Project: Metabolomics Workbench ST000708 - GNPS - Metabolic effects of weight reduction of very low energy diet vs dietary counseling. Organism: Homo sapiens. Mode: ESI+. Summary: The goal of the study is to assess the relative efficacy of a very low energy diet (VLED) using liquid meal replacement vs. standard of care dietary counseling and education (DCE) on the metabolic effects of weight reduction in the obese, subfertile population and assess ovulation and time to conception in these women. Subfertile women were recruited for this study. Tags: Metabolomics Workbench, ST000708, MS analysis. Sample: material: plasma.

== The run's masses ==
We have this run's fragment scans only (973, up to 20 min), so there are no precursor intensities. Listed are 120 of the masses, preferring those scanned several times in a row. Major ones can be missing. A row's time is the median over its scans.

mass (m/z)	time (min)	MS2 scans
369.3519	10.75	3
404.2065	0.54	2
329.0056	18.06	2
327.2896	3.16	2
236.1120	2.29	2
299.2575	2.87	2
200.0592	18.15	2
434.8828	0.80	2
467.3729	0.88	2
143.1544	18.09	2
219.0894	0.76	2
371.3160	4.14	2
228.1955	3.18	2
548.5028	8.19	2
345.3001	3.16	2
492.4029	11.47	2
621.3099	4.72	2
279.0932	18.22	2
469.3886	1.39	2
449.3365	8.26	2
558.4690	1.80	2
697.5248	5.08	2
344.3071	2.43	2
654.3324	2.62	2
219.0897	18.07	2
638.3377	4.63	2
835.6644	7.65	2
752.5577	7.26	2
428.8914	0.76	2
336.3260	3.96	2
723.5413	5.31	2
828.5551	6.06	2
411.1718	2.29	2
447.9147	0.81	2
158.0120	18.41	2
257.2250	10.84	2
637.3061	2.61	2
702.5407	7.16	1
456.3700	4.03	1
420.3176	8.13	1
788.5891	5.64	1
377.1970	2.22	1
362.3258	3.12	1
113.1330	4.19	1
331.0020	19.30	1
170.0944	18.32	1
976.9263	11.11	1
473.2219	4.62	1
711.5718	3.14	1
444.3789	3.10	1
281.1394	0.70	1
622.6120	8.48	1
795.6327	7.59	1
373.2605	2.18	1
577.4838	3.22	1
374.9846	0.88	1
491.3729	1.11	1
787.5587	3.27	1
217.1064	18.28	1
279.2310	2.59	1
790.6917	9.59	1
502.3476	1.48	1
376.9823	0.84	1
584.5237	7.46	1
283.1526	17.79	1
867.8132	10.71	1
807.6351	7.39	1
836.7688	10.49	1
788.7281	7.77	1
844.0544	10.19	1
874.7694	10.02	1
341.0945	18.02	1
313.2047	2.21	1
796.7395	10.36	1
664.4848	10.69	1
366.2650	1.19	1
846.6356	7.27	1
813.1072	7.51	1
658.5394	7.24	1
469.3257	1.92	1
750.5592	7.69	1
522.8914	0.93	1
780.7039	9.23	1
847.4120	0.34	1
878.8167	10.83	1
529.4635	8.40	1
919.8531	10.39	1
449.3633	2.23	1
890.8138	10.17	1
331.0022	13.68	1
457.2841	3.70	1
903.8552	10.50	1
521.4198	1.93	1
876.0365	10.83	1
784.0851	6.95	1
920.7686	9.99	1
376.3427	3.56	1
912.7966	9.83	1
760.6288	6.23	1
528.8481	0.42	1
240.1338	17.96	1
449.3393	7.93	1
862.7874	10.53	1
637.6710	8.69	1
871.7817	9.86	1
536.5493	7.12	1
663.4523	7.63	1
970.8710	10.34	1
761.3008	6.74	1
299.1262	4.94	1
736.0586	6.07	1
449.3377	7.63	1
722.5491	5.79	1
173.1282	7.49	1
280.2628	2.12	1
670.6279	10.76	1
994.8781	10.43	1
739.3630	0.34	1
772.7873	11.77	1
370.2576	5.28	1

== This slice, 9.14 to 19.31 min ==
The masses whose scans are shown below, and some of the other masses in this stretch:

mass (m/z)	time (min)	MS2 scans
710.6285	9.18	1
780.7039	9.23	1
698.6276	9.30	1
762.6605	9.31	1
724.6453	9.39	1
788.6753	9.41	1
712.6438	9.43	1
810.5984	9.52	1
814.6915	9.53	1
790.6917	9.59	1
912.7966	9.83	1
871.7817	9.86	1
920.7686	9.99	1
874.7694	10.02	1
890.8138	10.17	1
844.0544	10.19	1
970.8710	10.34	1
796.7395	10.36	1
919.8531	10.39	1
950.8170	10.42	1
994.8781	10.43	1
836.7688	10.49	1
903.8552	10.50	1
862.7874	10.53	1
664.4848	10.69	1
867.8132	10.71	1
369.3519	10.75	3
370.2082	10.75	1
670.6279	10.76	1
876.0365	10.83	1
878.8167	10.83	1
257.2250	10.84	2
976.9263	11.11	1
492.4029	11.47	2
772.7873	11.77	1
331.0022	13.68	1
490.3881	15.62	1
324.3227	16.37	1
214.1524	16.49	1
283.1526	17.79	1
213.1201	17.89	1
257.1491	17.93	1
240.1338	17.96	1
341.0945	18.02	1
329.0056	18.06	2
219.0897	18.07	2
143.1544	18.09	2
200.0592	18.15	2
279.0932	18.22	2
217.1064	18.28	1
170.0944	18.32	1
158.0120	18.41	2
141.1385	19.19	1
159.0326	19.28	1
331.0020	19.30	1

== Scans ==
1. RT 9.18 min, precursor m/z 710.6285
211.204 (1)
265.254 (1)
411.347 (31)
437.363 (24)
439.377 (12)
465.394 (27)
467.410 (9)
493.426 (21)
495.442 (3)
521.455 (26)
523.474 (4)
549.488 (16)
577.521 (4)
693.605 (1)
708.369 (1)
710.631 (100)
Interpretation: Level 3: TG 40:1 | C43H80O6 | [M+NH4]+.
Assigned peaks:
  411.347: C25H47O4+
  437.363: C27H49O4+
  439.377: C27H51O4+
  465.394: C29H53O4+
  467.410: C29H55O4+
  493.426: C31H57O4+
  495.442: C31H59O4+
  521.455: C33H61O4+
  523.474: C33H63O4+
  549.488: C35H65O4+
  577.521: C37H69O4+
  693.605: C43H81O6+ loss of NH3
  710.631: C43H84NO6+ precursor

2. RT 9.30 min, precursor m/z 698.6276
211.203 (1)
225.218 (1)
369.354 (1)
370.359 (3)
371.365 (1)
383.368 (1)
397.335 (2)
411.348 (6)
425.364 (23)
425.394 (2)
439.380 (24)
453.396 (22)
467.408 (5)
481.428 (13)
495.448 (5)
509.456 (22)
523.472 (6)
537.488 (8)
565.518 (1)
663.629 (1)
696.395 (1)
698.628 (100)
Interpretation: Level 3: TG 39:0 | C42H80O6 | [M+NH4]+.
Assigned peaks:
  369.354: C27H45+
  370.359: C27H46+•
  411.348: C25H47O4+
  425.364: C26H49O4+
  439.380: C27H51O4+
  453.396: C28H53O4+
  467.408: C29H55O4+
  481.428: C30H57O4+
  509.456: C32H61O4+
  523.472: C33H63O4+
  537.488: C34H65O4+
  565.518: C36H69O4+
  698.628: C42H84NO6+ precursor

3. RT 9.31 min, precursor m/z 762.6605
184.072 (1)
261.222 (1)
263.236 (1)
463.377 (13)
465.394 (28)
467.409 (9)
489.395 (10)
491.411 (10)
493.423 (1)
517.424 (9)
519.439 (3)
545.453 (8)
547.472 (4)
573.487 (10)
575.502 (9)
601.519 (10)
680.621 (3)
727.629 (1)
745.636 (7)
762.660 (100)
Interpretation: [M+NH4]+ of TG 44:3, C47H84O6 (rule-based lipid annotation). Only the total of carbons and double bonds is known.
Assigned peaks:
  263.236: C18H31O+
  463.377: C29H51O4+
  465.394: C29H53O4+
  467.409: C29H55O4+
  489.395: C31H53O4+
  491.411: C31H55O4+
  493.423: C31H57O4+
  517.424: C33H57O4+
  519.439: C33H59O4+
  545.453: C35H61O4+
  547.472: C35H63O4+
  573.487: C37H65O4+
  575.502: C37H67O4+
  601.519: C39H69O4+
  680.621: C42H82NO5+ loss of C5H6O
  727.629: C47H83O5+ loss of H2O + NH3
  745.636: C47H85O6+ loss of NH3
  762.660: C47H88NO6+ precursor

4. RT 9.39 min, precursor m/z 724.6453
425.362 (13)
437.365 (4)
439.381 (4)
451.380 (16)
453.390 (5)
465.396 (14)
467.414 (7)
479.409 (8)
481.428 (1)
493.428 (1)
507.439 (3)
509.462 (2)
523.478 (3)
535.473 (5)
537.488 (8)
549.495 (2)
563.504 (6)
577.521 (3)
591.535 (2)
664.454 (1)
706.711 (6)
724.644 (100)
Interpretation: Lipid: TG 41:1 (C44H82O6, [M+NH4]+).
Assigned peaks:
  425.362: C26H49O4+
  437.365: C27H49O4+
  439.381: C27H51O4+
  451.380: C28H51O4+
  465.396: C29H53O4+
  479.409: C30H55O4+
  481.428: C30H57O4+
  493.428: C31H57O4+
  507.439: C32H59O4+
  535.473: C34H63O4+
  537.488: C34H65O4+
  563.504: C36H67O4+
  577.521: C37H69O4+
  591.535: C38H71O4+
  724.644: C44H86NO6+ precursor

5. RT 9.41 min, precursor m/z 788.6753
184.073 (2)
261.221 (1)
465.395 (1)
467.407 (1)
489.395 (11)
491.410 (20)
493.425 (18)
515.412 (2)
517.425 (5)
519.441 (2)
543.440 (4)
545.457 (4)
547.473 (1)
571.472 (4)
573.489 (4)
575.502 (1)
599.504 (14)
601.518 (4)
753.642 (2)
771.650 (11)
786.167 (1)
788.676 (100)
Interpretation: Level 3: TG 46:4 | C49H86O6 | [M+NH4]+.
Assigned peaks:
  261.221: C18H29O+
  489.395: C31H53O4+
  491.410: C31H55O4+
  493.425: C31H57O4+
  515.412: C33H55O4+
  517.425: C33H57O4+
  519.441: C33H59O4+
  543.440: C35H59O4+
  545.457: C35H61O4+
  571.472: C37H63O4+
  573.489: C37H65O4+
  575.502: C37H67O4+
  599.504: C39H67O4+
  601.518: C39H69O4+
  753.642: C49H85O5+ loss of H2O + NH3
  771.650: C49H87O6+ loss of NH3
  788.676: C49H90NO6+ precursor

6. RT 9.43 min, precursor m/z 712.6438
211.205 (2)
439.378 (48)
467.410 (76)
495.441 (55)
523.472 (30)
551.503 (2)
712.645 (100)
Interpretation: triacylglycerol; TG 40:0; C43H82O6; [M+NH4]+.
Assigned peaks:
  439.378: C27H51O4+
  467.410: C29H55O4+
  495.441: C31H59O4+
  523.472: C33H63O4+
  712.645: C43H86NO6+ precursor

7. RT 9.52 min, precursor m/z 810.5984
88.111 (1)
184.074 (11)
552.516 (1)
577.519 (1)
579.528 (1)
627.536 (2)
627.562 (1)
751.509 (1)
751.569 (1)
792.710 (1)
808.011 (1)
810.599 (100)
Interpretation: PC 38:4, C46H84NO8P, [M+H]+; phosphatidylcholine by its class-specific fragments. Only the total of carbons and double bonds is known.
Assigned peaks:
  88.111: C5H14N+
  184.074: C5H15NO4P+
  552.516: C38H66NO+
  577.519: C37H69O4+
  627.536: C41H71O4+
  751.569: C44H80O7P+ loss of C2H5NO
  810.599: C46H85NO8P+ precursor

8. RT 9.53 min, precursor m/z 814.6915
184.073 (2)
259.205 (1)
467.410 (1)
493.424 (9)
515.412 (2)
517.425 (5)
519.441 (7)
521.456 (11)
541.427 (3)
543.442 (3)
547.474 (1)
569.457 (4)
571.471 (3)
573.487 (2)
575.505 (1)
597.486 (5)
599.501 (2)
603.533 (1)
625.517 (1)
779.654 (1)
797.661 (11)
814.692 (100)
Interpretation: [M+NH4]+ of TG 48:5, C51H88O6 (rule-based lipid annotation).
Assigned peaks:
  259.205: C18H27O+
  467.410: C29H55O4+
  493.424: C31H57O4+
  515.412: C33H55O4+
  517.425: C33H57O4+
  519.441: C33H59O4+
  521.456: C33H61O4+
  541.427: C35H57O4+
  543.442: C35H59O4+
  547.474: C35H63O4+
  569.457: C37H61O4+
  571.471: C37H63O4+
  573.487: C37H65O4+
  575.505: C37H67O4+
  597.486: C39H65O4+
  599.501: C39H67O4+
  603.533: C39H71O4+
  625.517: C41H69O4+
  779.654: C51H87O5+ loss of H2O + NH3
  797.661: C51H89O6+ loss of NH3
  814.692: C51H92NO6+ precursor

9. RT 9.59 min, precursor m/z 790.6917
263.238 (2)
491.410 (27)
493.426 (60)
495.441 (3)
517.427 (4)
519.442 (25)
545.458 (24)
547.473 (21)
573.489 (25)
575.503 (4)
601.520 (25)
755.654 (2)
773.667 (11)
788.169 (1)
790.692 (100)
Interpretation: [M+NH4]+ of TG 46:3, C49H88O6 (rule-based lipid annotation). Sum composition; the individual chains are not resolved.
Assigned peaks:
  491.410: C31H55O4+
  493.426: C31H57O4+
  495.441: C31H59O4+
  517.427: C33H57O4+
  519.442: C33H59O4+
  545.458: C35H61O4+
  547.473: C35H63O4+
  573.489: C37H65O4+
  575.503: C37H67O4+
  601.520: C39H69O4+
  773.667: C49H89O6+ loss of NH3
  790.692: C49H92NO6+ precursor

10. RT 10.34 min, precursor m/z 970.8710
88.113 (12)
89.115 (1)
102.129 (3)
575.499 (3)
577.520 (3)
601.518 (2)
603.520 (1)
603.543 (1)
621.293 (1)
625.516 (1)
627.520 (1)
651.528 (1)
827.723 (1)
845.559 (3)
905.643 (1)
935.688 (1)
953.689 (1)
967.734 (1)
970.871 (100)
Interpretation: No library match. No formula scored well. Low-mass fragments fit 102.129 C6H16N+, 88.113 C5H14N+.

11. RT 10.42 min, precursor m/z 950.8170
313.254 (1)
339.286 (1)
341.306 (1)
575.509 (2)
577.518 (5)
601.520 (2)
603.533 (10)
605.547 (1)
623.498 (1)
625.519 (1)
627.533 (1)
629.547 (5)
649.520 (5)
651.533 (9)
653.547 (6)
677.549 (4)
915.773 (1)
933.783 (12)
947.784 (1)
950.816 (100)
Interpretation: Composition C61H108NO6+; not identified further. (p = 1.00). Class: Glycerolipids.
Assigned peaks:
  313.254: C22H33O+
  341.306: C21H41O3+
  577.518: C37H69O4+
  601.520: C39H69O4+
  603.533: C39H71O4+
  605.547: C39H73O4+
  625.519: C41H69O4+
  627.533: C41H71O4+
  629.547: C41H73O4+
  649.520: C43H69O4+
  651.533: C43H71O4+
  653.547: C43H73O4+
  677.549: C45H73O4+
  950.816: C61H108NO6+ precursor

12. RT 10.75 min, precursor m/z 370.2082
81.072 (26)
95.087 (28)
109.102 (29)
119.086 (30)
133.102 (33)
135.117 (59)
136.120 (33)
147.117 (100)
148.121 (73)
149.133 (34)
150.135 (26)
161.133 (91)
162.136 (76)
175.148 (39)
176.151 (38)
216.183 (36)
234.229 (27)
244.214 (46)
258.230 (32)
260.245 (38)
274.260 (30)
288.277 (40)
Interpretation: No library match. No formula scored well. Low-mass fragments fit 161.133 C12H17+, 149.133 C11H17+, 147.117 C11H15+, 135.117 C10H15+, 133.102 C10H13+, 119.086 C9H11+, 109.102 C8H13+.

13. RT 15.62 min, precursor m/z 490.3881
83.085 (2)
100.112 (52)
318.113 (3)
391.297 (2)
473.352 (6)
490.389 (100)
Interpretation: C30H52NO4+; most likely C30H51NO4 as [M+H]+. No structure assigned. (p = 0.85).
Assigned peaks:
  83.085: C6H11+
  100.112: C6H14N+
  490.389: C30H52NO4+ precursor

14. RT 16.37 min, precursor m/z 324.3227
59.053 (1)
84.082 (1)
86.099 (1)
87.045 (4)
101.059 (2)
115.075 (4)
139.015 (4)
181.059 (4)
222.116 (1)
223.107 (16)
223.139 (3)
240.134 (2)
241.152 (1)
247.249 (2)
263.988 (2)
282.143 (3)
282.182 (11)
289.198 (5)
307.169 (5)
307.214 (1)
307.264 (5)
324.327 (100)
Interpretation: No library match. No formula scored well. Low-mass fragments fit 87.045 C4H7O2+.

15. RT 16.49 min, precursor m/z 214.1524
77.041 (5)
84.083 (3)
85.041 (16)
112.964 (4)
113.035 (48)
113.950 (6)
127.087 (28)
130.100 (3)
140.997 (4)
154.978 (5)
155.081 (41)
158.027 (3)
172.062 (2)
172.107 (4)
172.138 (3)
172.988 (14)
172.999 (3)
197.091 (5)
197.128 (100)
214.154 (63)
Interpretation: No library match. No formula scored well.

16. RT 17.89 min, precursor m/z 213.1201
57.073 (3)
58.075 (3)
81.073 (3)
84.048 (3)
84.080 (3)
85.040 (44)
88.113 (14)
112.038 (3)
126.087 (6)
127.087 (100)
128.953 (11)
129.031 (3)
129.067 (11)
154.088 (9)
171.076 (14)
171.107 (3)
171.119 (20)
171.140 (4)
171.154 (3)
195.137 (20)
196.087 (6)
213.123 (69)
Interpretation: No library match. No formula scored well. Low-mass fragments fit 88.113 C5H14N+.

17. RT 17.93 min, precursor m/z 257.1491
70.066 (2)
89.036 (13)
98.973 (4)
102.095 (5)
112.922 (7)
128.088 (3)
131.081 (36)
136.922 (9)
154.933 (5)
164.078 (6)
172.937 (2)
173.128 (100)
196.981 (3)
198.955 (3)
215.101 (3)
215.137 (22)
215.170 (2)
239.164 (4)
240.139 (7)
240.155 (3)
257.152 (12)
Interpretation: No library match. Candidate ion formulas, none certain: C12H21N2O4+, score 0.12. Low-mass fragments fit 131.081 C5H11N2O2+.

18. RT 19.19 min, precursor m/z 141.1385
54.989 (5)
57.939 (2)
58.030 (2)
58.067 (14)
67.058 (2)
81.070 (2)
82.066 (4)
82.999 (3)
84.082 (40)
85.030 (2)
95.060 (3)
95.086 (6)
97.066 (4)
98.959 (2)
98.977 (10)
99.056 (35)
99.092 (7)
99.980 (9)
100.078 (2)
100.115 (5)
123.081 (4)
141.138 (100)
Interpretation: Tentative composition C8H17N2+. This ion alone may not settle the call.

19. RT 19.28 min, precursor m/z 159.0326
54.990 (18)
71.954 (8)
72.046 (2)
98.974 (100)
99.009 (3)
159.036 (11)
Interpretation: Reads as inorganic or metal-containing ion. (p = 0.80)

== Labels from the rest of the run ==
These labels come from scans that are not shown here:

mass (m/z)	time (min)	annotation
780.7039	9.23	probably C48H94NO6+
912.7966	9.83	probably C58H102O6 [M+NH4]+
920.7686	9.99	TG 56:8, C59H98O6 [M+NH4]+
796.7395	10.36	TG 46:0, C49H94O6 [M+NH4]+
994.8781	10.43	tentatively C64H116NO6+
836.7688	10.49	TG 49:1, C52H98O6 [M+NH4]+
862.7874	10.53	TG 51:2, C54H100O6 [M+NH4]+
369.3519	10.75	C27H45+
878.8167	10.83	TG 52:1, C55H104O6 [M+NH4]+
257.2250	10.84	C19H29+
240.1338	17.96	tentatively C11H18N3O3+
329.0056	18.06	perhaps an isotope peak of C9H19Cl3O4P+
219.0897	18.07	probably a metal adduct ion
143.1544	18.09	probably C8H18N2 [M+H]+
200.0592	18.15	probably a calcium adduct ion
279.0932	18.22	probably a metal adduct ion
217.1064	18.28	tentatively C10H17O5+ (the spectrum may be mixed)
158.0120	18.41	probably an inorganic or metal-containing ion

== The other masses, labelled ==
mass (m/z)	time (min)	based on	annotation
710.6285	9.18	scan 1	TG 40:1, C43H80O6 [M+NH4]+
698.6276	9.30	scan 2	TG 39:0, C42H80O6 [M+NH4]+
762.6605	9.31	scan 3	TG 44:3, C47H84O6 [M+NH4]+
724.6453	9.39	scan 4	TG 41:1, C44H82O6 [M+NH4]+
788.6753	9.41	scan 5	TG 46:4, C49H86O6 [M+NH4]+
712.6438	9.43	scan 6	TG 40:0, C43H82O6 [M+NH4]+
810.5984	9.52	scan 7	PC 38:4, C46H84NO8P [M+H]+
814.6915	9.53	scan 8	TG 48:5, C51H88O6 [M+NH4]+
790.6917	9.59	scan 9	TG 46:3, C49H88O6 [M+NH4]+
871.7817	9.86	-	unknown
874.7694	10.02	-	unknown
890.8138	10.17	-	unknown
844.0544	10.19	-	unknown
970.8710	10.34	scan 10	unknown
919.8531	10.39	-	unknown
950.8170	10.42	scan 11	C61H108NO6+
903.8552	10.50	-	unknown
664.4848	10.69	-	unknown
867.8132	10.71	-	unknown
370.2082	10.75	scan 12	unknown
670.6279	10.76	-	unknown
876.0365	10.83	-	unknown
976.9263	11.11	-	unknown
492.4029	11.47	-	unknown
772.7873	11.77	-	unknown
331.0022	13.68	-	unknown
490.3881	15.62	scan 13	probably C30H51NO4 [M+H]+
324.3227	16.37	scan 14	unknown
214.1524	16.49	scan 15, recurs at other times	unknown (perhaps background, or a peak's tail)
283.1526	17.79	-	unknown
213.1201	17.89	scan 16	unknown
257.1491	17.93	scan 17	unknown
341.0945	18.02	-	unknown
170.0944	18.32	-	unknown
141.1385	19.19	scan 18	tentatively C8H17N2+
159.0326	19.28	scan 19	probably an inorganic or metal-containing ion
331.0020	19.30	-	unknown